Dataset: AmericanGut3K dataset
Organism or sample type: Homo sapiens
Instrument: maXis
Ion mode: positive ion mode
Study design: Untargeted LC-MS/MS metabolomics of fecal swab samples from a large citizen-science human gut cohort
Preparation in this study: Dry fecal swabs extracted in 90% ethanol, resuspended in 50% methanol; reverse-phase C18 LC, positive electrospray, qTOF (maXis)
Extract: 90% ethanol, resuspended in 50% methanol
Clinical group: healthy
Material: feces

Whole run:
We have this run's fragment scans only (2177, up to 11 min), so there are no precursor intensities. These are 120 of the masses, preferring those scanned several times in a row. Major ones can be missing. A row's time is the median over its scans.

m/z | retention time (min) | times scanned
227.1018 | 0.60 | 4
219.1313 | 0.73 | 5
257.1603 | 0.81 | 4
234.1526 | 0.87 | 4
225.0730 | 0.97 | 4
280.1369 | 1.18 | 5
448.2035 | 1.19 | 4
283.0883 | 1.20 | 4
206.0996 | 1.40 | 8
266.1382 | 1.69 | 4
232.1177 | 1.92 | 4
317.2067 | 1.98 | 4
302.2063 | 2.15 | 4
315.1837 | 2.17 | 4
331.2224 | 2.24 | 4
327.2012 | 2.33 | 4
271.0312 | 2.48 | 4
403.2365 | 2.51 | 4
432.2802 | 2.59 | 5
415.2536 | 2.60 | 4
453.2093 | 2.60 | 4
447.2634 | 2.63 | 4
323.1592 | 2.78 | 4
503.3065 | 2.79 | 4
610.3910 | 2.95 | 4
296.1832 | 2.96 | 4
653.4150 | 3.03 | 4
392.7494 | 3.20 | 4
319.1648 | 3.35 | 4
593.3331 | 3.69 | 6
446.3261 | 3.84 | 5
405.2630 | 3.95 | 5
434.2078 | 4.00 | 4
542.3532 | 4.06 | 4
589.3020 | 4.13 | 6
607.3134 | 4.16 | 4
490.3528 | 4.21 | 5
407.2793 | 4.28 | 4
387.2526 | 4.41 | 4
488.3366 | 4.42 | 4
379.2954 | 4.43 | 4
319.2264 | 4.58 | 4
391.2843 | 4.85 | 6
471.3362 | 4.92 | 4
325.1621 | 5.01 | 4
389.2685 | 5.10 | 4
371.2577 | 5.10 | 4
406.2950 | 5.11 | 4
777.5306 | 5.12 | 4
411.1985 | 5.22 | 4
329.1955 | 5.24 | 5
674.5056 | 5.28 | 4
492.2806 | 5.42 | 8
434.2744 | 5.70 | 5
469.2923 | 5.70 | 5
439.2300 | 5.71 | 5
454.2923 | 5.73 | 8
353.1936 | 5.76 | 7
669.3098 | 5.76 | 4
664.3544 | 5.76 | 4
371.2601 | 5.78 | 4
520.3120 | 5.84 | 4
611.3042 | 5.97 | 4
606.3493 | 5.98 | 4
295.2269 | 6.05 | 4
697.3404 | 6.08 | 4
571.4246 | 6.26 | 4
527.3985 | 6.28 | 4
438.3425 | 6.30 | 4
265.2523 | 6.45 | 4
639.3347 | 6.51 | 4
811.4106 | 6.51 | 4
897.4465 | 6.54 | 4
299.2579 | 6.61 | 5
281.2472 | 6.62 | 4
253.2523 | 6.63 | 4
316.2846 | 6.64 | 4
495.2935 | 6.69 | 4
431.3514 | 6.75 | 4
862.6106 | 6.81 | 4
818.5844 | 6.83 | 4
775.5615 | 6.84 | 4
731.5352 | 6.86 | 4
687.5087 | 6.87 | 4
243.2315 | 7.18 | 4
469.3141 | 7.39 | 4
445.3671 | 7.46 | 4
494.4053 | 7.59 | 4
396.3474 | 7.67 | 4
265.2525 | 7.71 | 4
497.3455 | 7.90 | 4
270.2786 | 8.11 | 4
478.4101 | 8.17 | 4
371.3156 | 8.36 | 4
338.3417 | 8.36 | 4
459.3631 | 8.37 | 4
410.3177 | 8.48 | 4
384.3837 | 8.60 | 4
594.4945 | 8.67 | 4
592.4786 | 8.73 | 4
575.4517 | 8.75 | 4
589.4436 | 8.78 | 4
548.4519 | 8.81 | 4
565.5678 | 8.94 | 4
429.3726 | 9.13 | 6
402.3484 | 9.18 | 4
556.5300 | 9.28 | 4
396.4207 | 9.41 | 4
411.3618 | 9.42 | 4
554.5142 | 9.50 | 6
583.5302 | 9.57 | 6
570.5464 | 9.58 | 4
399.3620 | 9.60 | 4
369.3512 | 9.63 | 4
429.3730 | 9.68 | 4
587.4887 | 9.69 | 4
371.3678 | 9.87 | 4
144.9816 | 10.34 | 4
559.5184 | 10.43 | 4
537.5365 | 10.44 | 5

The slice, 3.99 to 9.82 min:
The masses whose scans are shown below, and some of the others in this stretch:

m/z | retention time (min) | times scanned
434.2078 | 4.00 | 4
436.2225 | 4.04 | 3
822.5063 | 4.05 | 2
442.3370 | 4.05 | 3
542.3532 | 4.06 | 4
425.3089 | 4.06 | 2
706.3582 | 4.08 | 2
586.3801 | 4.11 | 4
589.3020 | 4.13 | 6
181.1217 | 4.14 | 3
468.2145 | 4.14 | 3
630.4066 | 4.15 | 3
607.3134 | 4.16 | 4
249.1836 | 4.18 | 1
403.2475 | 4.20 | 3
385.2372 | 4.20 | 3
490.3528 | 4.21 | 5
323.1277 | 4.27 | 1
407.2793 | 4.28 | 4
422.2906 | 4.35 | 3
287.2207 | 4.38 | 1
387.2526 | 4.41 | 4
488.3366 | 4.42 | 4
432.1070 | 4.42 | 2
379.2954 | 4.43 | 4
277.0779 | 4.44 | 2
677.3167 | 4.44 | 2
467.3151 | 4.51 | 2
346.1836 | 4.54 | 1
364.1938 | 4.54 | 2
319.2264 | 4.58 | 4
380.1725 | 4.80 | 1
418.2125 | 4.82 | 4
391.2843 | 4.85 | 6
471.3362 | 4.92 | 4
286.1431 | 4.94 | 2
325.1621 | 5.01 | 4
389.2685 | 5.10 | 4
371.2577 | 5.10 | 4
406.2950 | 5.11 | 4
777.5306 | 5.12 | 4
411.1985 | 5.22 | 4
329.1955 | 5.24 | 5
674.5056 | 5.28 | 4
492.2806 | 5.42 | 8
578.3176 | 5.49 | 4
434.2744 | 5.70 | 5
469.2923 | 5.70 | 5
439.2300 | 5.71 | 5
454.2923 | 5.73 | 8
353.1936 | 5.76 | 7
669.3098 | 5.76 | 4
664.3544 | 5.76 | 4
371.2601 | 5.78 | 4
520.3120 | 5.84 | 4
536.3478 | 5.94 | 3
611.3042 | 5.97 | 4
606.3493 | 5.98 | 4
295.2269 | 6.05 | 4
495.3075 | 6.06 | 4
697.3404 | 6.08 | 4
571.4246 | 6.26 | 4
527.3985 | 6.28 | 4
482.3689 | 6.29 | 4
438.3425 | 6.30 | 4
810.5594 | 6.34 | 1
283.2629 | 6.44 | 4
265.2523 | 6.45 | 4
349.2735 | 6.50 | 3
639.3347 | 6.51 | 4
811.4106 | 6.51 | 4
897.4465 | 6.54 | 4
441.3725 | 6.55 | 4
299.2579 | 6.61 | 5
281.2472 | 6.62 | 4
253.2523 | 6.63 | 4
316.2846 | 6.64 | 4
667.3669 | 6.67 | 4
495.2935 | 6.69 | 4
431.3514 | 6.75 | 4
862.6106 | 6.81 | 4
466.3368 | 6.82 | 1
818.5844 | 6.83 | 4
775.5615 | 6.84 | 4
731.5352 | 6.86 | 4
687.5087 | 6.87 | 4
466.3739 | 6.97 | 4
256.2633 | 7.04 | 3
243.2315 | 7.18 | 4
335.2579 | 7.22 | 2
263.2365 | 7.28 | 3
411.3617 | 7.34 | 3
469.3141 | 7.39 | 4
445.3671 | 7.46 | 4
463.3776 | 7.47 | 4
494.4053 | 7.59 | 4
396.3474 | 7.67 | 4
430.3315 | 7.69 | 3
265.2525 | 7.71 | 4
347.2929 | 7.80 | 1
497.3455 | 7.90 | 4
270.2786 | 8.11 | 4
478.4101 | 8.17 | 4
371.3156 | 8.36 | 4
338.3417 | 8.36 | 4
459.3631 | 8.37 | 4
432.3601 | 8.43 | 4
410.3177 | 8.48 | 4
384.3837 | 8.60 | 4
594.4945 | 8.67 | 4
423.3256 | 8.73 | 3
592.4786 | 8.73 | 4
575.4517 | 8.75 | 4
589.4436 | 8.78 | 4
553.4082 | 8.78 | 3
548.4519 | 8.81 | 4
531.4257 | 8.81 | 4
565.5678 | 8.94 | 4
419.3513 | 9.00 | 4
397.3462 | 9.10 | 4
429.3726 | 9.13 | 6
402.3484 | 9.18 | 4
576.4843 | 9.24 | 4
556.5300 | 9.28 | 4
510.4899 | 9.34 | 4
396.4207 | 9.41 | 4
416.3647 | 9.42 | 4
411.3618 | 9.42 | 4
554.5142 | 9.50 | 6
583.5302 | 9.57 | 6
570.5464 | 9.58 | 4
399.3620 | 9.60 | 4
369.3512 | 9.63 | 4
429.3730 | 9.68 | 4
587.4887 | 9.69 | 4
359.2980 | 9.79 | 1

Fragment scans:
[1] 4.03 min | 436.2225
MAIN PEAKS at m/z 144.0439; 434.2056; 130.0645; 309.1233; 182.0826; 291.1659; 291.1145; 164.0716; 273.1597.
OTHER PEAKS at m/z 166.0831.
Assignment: Tentative composition C25H30N3O4+.

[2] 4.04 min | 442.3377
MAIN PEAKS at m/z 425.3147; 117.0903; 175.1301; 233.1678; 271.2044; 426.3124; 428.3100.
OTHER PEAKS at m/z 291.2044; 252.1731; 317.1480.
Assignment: Tentative composition C21H48NO8+. Some main peaks are unassigned, so the spectrum may be mixed.

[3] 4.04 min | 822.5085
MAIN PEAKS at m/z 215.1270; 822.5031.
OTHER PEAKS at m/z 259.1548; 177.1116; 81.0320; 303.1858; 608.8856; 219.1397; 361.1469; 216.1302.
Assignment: Ion C37H76NO18+, likely [M+NH4]+ of C37H72O18; structure open. A better scan would help confirm this.
Ranked candidates for C37H72O18 [M+NH4]+:
O=C(O)CCCCCCCC(=O)OCCOCCOCCOCCOCCOCCOCCOCCOCCOCCOCCOCCOCCOCCO (in silico): 0.14
none of these: 0.86

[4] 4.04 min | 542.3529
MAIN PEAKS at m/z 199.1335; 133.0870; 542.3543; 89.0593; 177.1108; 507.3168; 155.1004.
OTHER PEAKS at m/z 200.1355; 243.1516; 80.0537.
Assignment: Tentative composition C25H52NO11+. A better scan would help confirm this.

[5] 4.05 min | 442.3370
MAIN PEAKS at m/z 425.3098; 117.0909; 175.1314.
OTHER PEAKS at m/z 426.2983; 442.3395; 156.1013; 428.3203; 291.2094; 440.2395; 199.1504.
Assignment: Neutral losses: NH3 to 425.3098. Tentative composition C21H48NO8+.
Ranked candidates for C21H44O8 [M+NH4]+:
PPG (7), CC(O)COC(C)COC(C)COC(C)COC(C)COC(C)COC(C)CO: 0.19
CC(O)COCC(C)OCC(C)OCC(C)OCC(C)OCC(C)OCC(C)O: 0.04
none of these: 0.77

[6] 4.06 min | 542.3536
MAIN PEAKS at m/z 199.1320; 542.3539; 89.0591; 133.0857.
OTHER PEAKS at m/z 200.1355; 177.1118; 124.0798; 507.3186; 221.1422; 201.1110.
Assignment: Tentative composition C25H52NO11+. A better scan would help confirm this.

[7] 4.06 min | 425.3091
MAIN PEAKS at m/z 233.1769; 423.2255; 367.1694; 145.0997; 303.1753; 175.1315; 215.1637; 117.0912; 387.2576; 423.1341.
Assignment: Tentative composition C21H45O8+. A better scan would help confirm this. Some main peaks are unassigned, so the spectrum may be mixed.

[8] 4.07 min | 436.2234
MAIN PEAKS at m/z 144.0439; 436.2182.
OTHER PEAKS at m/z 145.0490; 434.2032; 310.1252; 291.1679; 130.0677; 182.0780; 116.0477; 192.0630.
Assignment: Tentative composition C25H30N3O4+.

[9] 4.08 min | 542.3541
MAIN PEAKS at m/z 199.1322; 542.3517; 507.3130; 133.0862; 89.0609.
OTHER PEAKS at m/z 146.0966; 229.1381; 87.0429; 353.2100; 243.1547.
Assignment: Tentative composition C25H52NO11+. A better scan would help confirm this.

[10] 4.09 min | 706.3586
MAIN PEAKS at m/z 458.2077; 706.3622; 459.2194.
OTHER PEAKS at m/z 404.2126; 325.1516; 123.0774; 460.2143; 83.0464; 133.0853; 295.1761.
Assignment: No confident match or formula.

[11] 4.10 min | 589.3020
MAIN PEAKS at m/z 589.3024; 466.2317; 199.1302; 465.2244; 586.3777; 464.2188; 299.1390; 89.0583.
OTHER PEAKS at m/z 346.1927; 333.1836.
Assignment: Tentative composition C33H41N4O6+.

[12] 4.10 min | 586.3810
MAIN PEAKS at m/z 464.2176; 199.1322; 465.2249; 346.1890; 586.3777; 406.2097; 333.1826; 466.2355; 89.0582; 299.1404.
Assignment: Tentative composition C27H56NO12+.

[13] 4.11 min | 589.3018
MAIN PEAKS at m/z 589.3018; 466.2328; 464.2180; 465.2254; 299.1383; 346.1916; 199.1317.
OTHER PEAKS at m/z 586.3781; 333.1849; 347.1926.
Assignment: Ion C33H41N4O6+, likely [M+H]+ of C33H40N4O6; structure open.
Ranked candidates for C33H40N4O6 [M+H]+:
CC=C1C(=CC2=NC(=Cc3[nH]c(CC4NC(=O)C(CC)=C4C)c(C)c3CCC(=O)O)C(CCC(=O)O)=C2C)NC(=O)C1C (in silico): 0.13
none of these: 0.87

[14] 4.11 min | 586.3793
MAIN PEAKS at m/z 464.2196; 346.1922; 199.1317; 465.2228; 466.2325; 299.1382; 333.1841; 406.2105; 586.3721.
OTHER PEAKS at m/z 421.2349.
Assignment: Tentative composition C27H56NO12+. A better scan would help confirm this. Some main peaks are unassigned, so the spectrum may be mixed.

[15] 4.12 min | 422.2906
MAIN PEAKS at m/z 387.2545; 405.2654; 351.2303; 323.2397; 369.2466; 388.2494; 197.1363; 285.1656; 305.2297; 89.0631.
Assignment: Ion C24H40NO5+, likely [M+NH4]+ of C24H36O5; structure open.

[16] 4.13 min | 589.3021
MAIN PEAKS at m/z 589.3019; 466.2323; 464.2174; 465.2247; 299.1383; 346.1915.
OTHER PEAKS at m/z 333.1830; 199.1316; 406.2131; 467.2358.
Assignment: Ion C33H41N4O6+, likely [M+H]+ of C33H40N4O6; structure open.
Ranked candidates for C33H40N4O6 [M+H]+:
CC=C1C(=CC2=NC(=Cc3[nH]c(CC4NC(=O)C(CC)=C4C)c(C)c3CCC(=O)O)C(CCC(=O)O)=C2C)NC(=O)C1C (in silico): 0.13
none of these: 0.87

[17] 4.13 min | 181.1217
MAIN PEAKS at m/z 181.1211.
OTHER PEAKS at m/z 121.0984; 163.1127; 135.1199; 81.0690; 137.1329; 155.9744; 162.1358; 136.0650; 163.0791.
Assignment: Ion C11H17O2+, likely [M+H]+ of C11H16O2; structure open.

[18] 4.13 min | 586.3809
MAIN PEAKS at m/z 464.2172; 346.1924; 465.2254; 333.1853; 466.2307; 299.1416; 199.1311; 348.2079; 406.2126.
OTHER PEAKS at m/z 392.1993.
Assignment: Tentative composition C27H56NO12+. A better scan would help confirm this. Some main peaks are unassigned, so the spectrum may be mixed.

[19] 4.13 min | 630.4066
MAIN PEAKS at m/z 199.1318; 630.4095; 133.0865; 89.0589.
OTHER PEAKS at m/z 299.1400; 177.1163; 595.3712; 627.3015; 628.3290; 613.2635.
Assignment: By mass alone: 89.0589 C4H9O2+.

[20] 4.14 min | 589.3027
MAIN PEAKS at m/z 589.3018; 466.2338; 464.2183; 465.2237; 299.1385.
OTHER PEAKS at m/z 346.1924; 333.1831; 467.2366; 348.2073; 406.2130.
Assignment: Ion C33H41N4O6+, likely [M+H]+ of C33H40N4O6; structure open.
Ranked candidates for C33H40N4O6 [M+H]+:
CC=C1C(=CC2=NC(=Cc3[nH]c(CC4NC(=O)C(CC)=C4C)c(C)c3CCC(=O)O)C(CCC(=O)O)=C2C)NC(=O)C1C (in silico): 0.13
none of these: 0.87

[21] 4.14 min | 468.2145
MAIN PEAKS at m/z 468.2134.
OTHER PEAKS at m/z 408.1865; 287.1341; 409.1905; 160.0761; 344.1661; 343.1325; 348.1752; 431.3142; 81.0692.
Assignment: Tentative composition C25H30N3O6+. A better scan would help confirm this.

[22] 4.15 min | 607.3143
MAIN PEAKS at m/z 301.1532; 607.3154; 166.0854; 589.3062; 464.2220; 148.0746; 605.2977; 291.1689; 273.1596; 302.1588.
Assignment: Ranked ion formulas (unconfirmed): C38H43N2O5+, score 0.51. Top candidate: [M+H]+ of C38H42N2O5.

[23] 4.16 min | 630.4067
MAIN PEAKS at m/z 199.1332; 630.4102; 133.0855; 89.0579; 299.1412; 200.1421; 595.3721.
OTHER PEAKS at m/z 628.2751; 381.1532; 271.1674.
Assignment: By mass alone: 133.0855 C6H13O3+.

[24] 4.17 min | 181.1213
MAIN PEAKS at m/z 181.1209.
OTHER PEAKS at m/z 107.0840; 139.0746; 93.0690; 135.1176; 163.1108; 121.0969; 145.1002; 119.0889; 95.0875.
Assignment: Neutral losses: H2O to 163.1108, 2 H2O to 145.1002, C3H6 to 139.0746. Ion C11H17O2+, likely [M+H]+ of C11H16O2; structure open. A better scan would help confirm this.
Ranked candidates for C11H16O2 [M+H]+:
Dihydroactinidiolide, CC1(C)CCCC2(C)OC(=O)C=C12: 0.32
3,4-dimethyl-1-oxaspiro[4.5]dec-3-en-2-one, CC1=C(C)C2(CCCCC2)OC1=O: 0.05
CC1=C(C)C2(C)CC(=O)OC2(C)C1: 0.03
5,6,7a-trimethyl-3,3a,4,7-tetrahydro-1-benzofuran-2-one, CC1=C(C)CC2(C)OC(=O)CC2C1: 0.03
none of these: 0.57

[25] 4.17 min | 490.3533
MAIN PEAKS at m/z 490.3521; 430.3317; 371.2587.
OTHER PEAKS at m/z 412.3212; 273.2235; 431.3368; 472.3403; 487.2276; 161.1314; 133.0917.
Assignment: Neutral losses: H2O to 472.3403, C2H4O2 to 430.3317. Tentative composition C29H48NO5+.

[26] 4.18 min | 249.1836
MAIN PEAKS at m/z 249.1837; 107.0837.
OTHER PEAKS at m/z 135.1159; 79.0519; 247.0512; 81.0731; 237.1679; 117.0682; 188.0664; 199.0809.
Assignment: Ion formula C16H25O2+; adduct and structure open. A better scan would help confirm this.

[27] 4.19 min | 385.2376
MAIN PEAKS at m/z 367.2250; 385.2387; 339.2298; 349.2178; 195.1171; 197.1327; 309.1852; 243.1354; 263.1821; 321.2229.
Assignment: Neutral losses: H2O to 367.2250, CH2O2 to 339.2298.

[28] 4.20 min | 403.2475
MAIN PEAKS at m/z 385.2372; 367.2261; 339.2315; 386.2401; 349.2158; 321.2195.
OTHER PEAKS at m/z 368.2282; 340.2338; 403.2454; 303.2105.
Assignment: Dehydrocholic acid, C24H34O5, [M+H]+, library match (level 2). SMILES CC(CCC(=O)O)C1CCC2C3C(=O)CC4CC(=O)CCC4(C)C3CC(=O)C12C

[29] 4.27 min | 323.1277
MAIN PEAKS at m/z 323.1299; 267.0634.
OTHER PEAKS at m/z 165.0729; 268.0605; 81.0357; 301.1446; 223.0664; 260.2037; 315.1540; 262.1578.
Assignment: Neutral losses: C4H8 to 267.0634.

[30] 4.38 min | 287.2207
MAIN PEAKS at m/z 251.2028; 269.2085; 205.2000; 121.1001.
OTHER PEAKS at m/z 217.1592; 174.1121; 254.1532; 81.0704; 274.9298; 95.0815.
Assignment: Neutral losses: H2O to 269.2085. Ion formula C16H31O4+; adduct and structure open.

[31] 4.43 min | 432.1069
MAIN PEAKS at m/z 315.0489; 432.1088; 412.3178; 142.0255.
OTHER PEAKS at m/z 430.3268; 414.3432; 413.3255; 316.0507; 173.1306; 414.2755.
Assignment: Ranked ion formulas (unconfirmed): C16H22N3O9S+, score 0.11.

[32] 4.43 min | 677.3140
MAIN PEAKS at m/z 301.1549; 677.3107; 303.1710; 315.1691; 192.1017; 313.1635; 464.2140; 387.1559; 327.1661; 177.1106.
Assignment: Unknown.

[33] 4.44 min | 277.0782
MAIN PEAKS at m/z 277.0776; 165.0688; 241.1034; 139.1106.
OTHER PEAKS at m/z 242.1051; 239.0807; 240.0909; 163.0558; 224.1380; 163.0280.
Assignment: Tentative composition C19H14Cl+.

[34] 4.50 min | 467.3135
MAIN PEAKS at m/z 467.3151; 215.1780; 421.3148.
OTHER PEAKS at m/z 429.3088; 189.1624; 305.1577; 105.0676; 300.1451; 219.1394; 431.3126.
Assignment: Ion formula C30H43O4+; adduct and structure open. A better scan would help confirm this.

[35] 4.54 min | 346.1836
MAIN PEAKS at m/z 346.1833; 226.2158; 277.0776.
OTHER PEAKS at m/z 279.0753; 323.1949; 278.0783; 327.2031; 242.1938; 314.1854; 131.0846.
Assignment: By mass alone: 131.0846 C10H11+.

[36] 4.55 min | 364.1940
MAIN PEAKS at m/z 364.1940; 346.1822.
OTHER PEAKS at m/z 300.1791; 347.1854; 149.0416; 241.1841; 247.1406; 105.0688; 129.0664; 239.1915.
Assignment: Neutral losses: H2O to 346.1822. By mass alone: 105.0688 C8H9+.

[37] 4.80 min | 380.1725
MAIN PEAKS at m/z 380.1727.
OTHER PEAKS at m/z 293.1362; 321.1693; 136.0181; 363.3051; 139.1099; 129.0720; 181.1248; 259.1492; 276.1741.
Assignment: Formula C17H22FN5O4 ([M+H]+), rings plus double bonds: 9. No structure assigned.

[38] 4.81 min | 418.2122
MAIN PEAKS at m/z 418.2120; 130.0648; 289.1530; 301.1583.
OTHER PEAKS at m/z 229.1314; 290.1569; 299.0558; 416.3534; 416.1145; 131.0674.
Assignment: Ion C25H28N3O3+, likely [M+H]+ of C25H27N3O3; structure open.

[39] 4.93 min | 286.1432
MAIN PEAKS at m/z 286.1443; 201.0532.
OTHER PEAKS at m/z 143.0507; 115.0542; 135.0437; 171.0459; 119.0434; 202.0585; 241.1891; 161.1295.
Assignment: Ion formula C17H20NO3+; adduct and structure open.

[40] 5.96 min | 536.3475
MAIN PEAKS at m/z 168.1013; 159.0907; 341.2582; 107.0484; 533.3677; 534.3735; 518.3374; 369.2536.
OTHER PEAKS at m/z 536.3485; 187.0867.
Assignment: Neutral losses: H2O to 518.3374. By mass alone: 159.0907 C10H11N2+.

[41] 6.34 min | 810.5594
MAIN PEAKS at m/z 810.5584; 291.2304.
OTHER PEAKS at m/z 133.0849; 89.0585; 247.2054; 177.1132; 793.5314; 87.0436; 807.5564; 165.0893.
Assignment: Ion formula C41H80NO14+; adduct and structure open.

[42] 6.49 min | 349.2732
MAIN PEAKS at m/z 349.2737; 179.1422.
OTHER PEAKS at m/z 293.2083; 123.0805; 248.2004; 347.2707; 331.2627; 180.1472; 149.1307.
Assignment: Ion C22H37O3+, likely [M+H]+ of C22H36O3; structure open.
Ranked candidates for C22H36O3 [M+H]+:
12,15-Epoxy-13,14-dimethyleicosa-10,12,14-trienoic acid, CCCCCc1oc(C=CCCCCCCCCC(=O)O)c(C)c1C: 0.50
10-(4-octylfuran-3-yl)dec-8-enoic acid, CCCCCCCCc1cocc1CC=CCCCCCCC(=O)O: 0.04
none of these: 0.46

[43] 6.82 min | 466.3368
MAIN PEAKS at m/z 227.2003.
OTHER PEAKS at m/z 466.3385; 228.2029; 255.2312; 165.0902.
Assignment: Tentatively CCCCCCCCCCCC(=O)OCCOCCOCCOCCOCCC(=O)O or a related isomer (C23H44O8, [M+NH4]+).

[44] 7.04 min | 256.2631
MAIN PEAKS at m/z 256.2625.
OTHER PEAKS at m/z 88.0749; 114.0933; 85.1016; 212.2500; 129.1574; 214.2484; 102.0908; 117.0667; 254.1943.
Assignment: Ion C16H34NO+, likely [M+H]+ of C16H33NO; structure open.

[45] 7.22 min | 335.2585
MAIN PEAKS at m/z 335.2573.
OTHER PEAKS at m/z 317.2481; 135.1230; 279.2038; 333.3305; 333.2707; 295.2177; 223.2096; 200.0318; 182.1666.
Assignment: Neutral losses: H2O to 317.2481. Ion formula C21H35O3+; adduct and structure open. A better scan would help confirm this.

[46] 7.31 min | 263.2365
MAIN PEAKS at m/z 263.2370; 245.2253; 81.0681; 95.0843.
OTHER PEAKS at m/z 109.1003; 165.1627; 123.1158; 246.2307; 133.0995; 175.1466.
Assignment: Ion formula C18H31O+; adduct and structure open.

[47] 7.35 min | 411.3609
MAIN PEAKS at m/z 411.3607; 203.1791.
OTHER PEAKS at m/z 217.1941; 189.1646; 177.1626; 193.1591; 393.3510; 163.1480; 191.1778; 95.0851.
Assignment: Ion formula C29H47O+; adduct and structure open. Likely class: Prenol lipids.

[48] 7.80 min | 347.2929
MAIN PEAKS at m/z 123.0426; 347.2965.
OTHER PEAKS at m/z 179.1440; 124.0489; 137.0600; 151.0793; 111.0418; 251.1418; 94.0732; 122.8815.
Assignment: By mass alone: 137.0600 C8H9O2+. Ranked ion formulas (unconfirmed): C23H39O2+, score 0.10.

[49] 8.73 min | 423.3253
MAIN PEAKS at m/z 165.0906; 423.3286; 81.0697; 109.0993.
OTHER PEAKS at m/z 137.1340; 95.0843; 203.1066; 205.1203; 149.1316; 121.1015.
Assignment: Ion formula C29H43O2+; adduct and structure open.

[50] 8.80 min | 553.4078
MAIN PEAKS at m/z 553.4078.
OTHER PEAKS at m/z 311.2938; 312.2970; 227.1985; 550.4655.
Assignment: Ion formula C30H58NaO7+; adduct and structure open. This ion alone may not settle the call.

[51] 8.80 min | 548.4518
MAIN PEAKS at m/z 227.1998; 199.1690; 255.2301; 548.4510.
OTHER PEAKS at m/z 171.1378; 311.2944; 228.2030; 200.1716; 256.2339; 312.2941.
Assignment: Tentatively CCCCCCCCCCCC(=O)OCCOCCOCCOCCOC(=O)CCCCCCCCC or a related isomer (C30H58O7, [M+NH4]+).

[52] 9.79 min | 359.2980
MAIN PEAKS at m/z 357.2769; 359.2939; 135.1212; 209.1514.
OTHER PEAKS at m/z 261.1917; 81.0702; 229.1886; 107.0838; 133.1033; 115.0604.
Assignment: By mass alone: 81.0702 C6H9+.

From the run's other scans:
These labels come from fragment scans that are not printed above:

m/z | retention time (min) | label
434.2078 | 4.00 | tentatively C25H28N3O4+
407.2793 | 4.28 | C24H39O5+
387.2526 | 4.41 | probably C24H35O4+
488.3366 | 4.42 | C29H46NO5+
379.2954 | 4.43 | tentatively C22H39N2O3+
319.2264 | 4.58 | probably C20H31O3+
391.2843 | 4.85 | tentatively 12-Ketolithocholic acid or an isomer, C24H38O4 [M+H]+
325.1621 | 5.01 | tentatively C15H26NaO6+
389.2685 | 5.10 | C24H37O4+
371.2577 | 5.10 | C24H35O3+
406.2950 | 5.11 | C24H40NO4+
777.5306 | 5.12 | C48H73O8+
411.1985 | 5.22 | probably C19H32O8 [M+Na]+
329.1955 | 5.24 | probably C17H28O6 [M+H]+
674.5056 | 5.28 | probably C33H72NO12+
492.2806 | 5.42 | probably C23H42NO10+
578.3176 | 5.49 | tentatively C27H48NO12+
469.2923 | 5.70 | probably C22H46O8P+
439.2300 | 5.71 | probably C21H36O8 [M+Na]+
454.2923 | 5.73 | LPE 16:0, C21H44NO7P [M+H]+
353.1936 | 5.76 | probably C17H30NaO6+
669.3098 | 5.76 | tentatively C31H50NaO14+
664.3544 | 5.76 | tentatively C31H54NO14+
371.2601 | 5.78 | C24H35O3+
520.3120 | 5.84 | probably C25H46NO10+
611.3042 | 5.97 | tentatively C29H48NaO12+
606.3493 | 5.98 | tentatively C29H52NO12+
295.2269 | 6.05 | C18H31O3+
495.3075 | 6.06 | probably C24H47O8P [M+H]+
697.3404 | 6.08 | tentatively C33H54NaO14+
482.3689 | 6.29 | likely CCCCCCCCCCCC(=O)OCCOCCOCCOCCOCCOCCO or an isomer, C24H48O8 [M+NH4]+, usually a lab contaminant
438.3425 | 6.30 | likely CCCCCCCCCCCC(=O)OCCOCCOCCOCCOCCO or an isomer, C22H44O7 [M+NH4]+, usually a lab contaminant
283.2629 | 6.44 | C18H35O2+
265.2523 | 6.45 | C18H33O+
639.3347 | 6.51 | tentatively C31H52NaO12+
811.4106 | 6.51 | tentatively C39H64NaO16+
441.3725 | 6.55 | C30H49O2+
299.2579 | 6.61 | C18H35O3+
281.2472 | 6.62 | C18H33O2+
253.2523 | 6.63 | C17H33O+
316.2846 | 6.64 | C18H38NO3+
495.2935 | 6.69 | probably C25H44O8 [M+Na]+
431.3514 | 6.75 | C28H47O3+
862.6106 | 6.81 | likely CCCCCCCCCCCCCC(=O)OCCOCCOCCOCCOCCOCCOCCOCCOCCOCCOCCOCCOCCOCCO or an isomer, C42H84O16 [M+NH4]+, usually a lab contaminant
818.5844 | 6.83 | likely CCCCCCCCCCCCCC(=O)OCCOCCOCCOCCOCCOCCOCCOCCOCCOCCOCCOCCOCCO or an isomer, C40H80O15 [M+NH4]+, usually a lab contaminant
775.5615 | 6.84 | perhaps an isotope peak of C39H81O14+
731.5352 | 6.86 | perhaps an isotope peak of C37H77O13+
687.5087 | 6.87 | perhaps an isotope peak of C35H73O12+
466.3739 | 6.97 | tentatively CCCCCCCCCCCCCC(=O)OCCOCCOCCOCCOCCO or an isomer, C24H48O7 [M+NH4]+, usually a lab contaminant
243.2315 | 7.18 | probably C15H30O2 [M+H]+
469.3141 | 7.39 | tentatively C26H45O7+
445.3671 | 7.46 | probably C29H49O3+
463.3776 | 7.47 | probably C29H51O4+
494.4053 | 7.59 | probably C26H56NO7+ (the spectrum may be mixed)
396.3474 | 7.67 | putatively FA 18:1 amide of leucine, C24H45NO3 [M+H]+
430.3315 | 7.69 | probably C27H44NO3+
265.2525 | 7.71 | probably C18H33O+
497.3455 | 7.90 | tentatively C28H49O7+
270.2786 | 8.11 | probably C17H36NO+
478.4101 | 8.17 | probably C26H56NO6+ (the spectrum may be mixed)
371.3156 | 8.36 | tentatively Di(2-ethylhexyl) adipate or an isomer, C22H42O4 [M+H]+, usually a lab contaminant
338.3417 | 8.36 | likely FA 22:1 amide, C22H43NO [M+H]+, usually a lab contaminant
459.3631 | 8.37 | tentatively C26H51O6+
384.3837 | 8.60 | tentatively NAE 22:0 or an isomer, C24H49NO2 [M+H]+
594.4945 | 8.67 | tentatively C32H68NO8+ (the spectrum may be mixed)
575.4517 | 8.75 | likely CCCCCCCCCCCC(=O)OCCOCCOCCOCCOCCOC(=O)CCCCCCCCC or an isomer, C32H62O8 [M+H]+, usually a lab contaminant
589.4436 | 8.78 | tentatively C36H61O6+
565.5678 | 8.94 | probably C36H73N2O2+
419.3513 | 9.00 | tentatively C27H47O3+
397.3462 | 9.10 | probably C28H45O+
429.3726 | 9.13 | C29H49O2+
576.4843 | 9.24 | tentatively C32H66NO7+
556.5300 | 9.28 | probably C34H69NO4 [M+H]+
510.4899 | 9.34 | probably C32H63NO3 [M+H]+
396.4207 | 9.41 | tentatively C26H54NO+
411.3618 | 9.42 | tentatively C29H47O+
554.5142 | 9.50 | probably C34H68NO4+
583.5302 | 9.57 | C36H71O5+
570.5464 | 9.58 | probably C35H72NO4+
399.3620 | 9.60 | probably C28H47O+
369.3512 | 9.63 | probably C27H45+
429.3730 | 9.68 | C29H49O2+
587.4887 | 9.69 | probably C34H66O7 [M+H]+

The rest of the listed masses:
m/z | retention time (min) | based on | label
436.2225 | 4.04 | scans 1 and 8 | tentatively C25H30N3O4+
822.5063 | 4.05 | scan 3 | probably C37H72O18 [M+NH4]+
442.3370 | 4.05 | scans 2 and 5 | tentatively C21H48NO8+ (the spectrum may be mixed)
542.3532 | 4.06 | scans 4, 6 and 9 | tentatively C25H52NO11+
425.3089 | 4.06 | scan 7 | tentatively C21H45O8+ (the spectrum may be mixed)
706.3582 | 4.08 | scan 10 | unlabelled
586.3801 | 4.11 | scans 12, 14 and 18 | tentatively C27H56NO12+
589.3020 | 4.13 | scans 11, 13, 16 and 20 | probably C33H40N4O6 [M+H]+
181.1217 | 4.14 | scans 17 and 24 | probably C11H16O2 [M+H]+
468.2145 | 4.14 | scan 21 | tentatively C25H30N3O6+
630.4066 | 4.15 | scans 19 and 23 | unlabelled
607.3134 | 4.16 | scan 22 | unlabelled
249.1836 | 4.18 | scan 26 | probably C16H25O2+
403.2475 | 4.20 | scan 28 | putatively Dehydrocholic acid, C24H34O5 [M+H]+
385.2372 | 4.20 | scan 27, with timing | probably [M+H-H2O]+ of the molecule that gives 403.2475 (putatively Dehydrocholic acid)
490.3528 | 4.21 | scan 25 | tentatively C29H48NO5+
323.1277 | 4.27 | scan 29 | unlabelled
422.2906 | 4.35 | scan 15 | probably C24H36O5 [M+NH4]+
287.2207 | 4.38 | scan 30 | probably C16H31O4+
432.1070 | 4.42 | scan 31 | unlabelled
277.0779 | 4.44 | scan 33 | tentatively C19H14Cl+
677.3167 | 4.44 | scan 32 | unlabelled
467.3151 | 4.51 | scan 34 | probably C30H43O4+
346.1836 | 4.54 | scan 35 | unlabelled
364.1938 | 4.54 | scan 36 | unlabelled
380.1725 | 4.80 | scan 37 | probably C17H22FN5O4 [M+H]+
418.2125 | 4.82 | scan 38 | probably C25H27N3O3 [M+H]+
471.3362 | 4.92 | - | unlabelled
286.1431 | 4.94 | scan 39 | C17H20NO3+
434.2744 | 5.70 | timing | probably [M+NH4]+ of the molecule that gives 439.2300 (C21H36O8)
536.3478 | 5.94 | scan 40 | unlabelled
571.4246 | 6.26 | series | likely an ethoxylated polymer, in a series 44.026 Da apart in neutral mass
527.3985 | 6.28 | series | likely an ethoxylated polymer, in a series 44.026 Da apart in neutral mass
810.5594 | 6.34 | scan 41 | C41H80NO14+, in a PEG-type series, so probably a contaminant
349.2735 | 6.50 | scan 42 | probably C22H36O3 [M+H]+
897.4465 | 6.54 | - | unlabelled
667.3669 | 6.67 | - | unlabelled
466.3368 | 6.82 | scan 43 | tentatively CCCCCCCCCCCC(=O)OCCOCCOCCOCCOCCC(=O)O or an isomer, C23H44O8 [M+NH4]+, usually a lab contaminant
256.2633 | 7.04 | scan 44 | probably C16H33NO [M+H]+
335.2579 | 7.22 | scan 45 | probably C21H35O3+
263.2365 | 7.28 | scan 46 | C18H31O+
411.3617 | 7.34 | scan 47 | C29H47O+
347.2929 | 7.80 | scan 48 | unlabelled
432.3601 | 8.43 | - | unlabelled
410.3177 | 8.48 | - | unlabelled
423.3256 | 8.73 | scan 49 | C29H43O2+
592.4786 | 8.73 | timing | probably [M+NH4]+ of the molecule that gives 575.4517 (C32H62O8), usually a lab contaminant
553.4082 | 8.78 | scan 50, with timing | probably [M+Na]+ of the molecule that gives 548.4519 (tentatively CCCCCCCCCCCC(=O)OCCOCCOCCOCCOC(=O)CCCCCCCCC or an isomer), usually a lab contaminant
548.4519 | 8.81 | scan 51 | tentatively CCCCCCCCCCCC(=O)OCCOCCOCCOCCOC(=O)CCCCCCCCC or an isomer, C30H58O7 [M+NH4]+, usually a lab contaminant
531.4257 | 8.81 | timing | probably [M+H]+ of the molecule that gives 548.4519 (tentatively CCCCCCCCCCCC(=O)OCCOCCOCCOCCOC(=O)CCCCCCCCC or an isomer), usually a lab contaminant
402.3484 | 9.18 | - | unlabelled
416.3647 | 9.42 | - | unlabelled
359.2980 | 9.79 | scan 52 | unlabelled

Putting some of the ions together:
- At 4.20 min, 2 masses probably come from one molecule, putatively Dehydrocholic acid (C24H34O5): 403.2475 [M+H]+ and 385.2372 [M+H-H2O]+.
- At 5.71 min, 2 masses probably come from one molecule, C21H36O8: 439.2300 [M+Na]+ and 434.2744 [M+NH4]+.
- At 8.75 min, 2 masses probably come from one molecule, likely CCCCCCCCCCCC(=O)OCCOCCOCCOCCOCCOC(=O)CCCCCCCCC or an isomer (C32H62O8), usually a lab contaminant: 575.4517 [M+H]+ and 592.4786 [M+NH4]+.
- At 8.81 min, 3 masses probably come from one molecule, tentatively CCCCCCCCCCCC(=O)OCCOCCOCCOCCOC(=O)CCCCCCCCC or an isomer (C30H58O7), usually a lab contaminant: 548.4519 [M+NH4]+, 531.4257 [M+H]+ and 553.4082 [M+Na]+.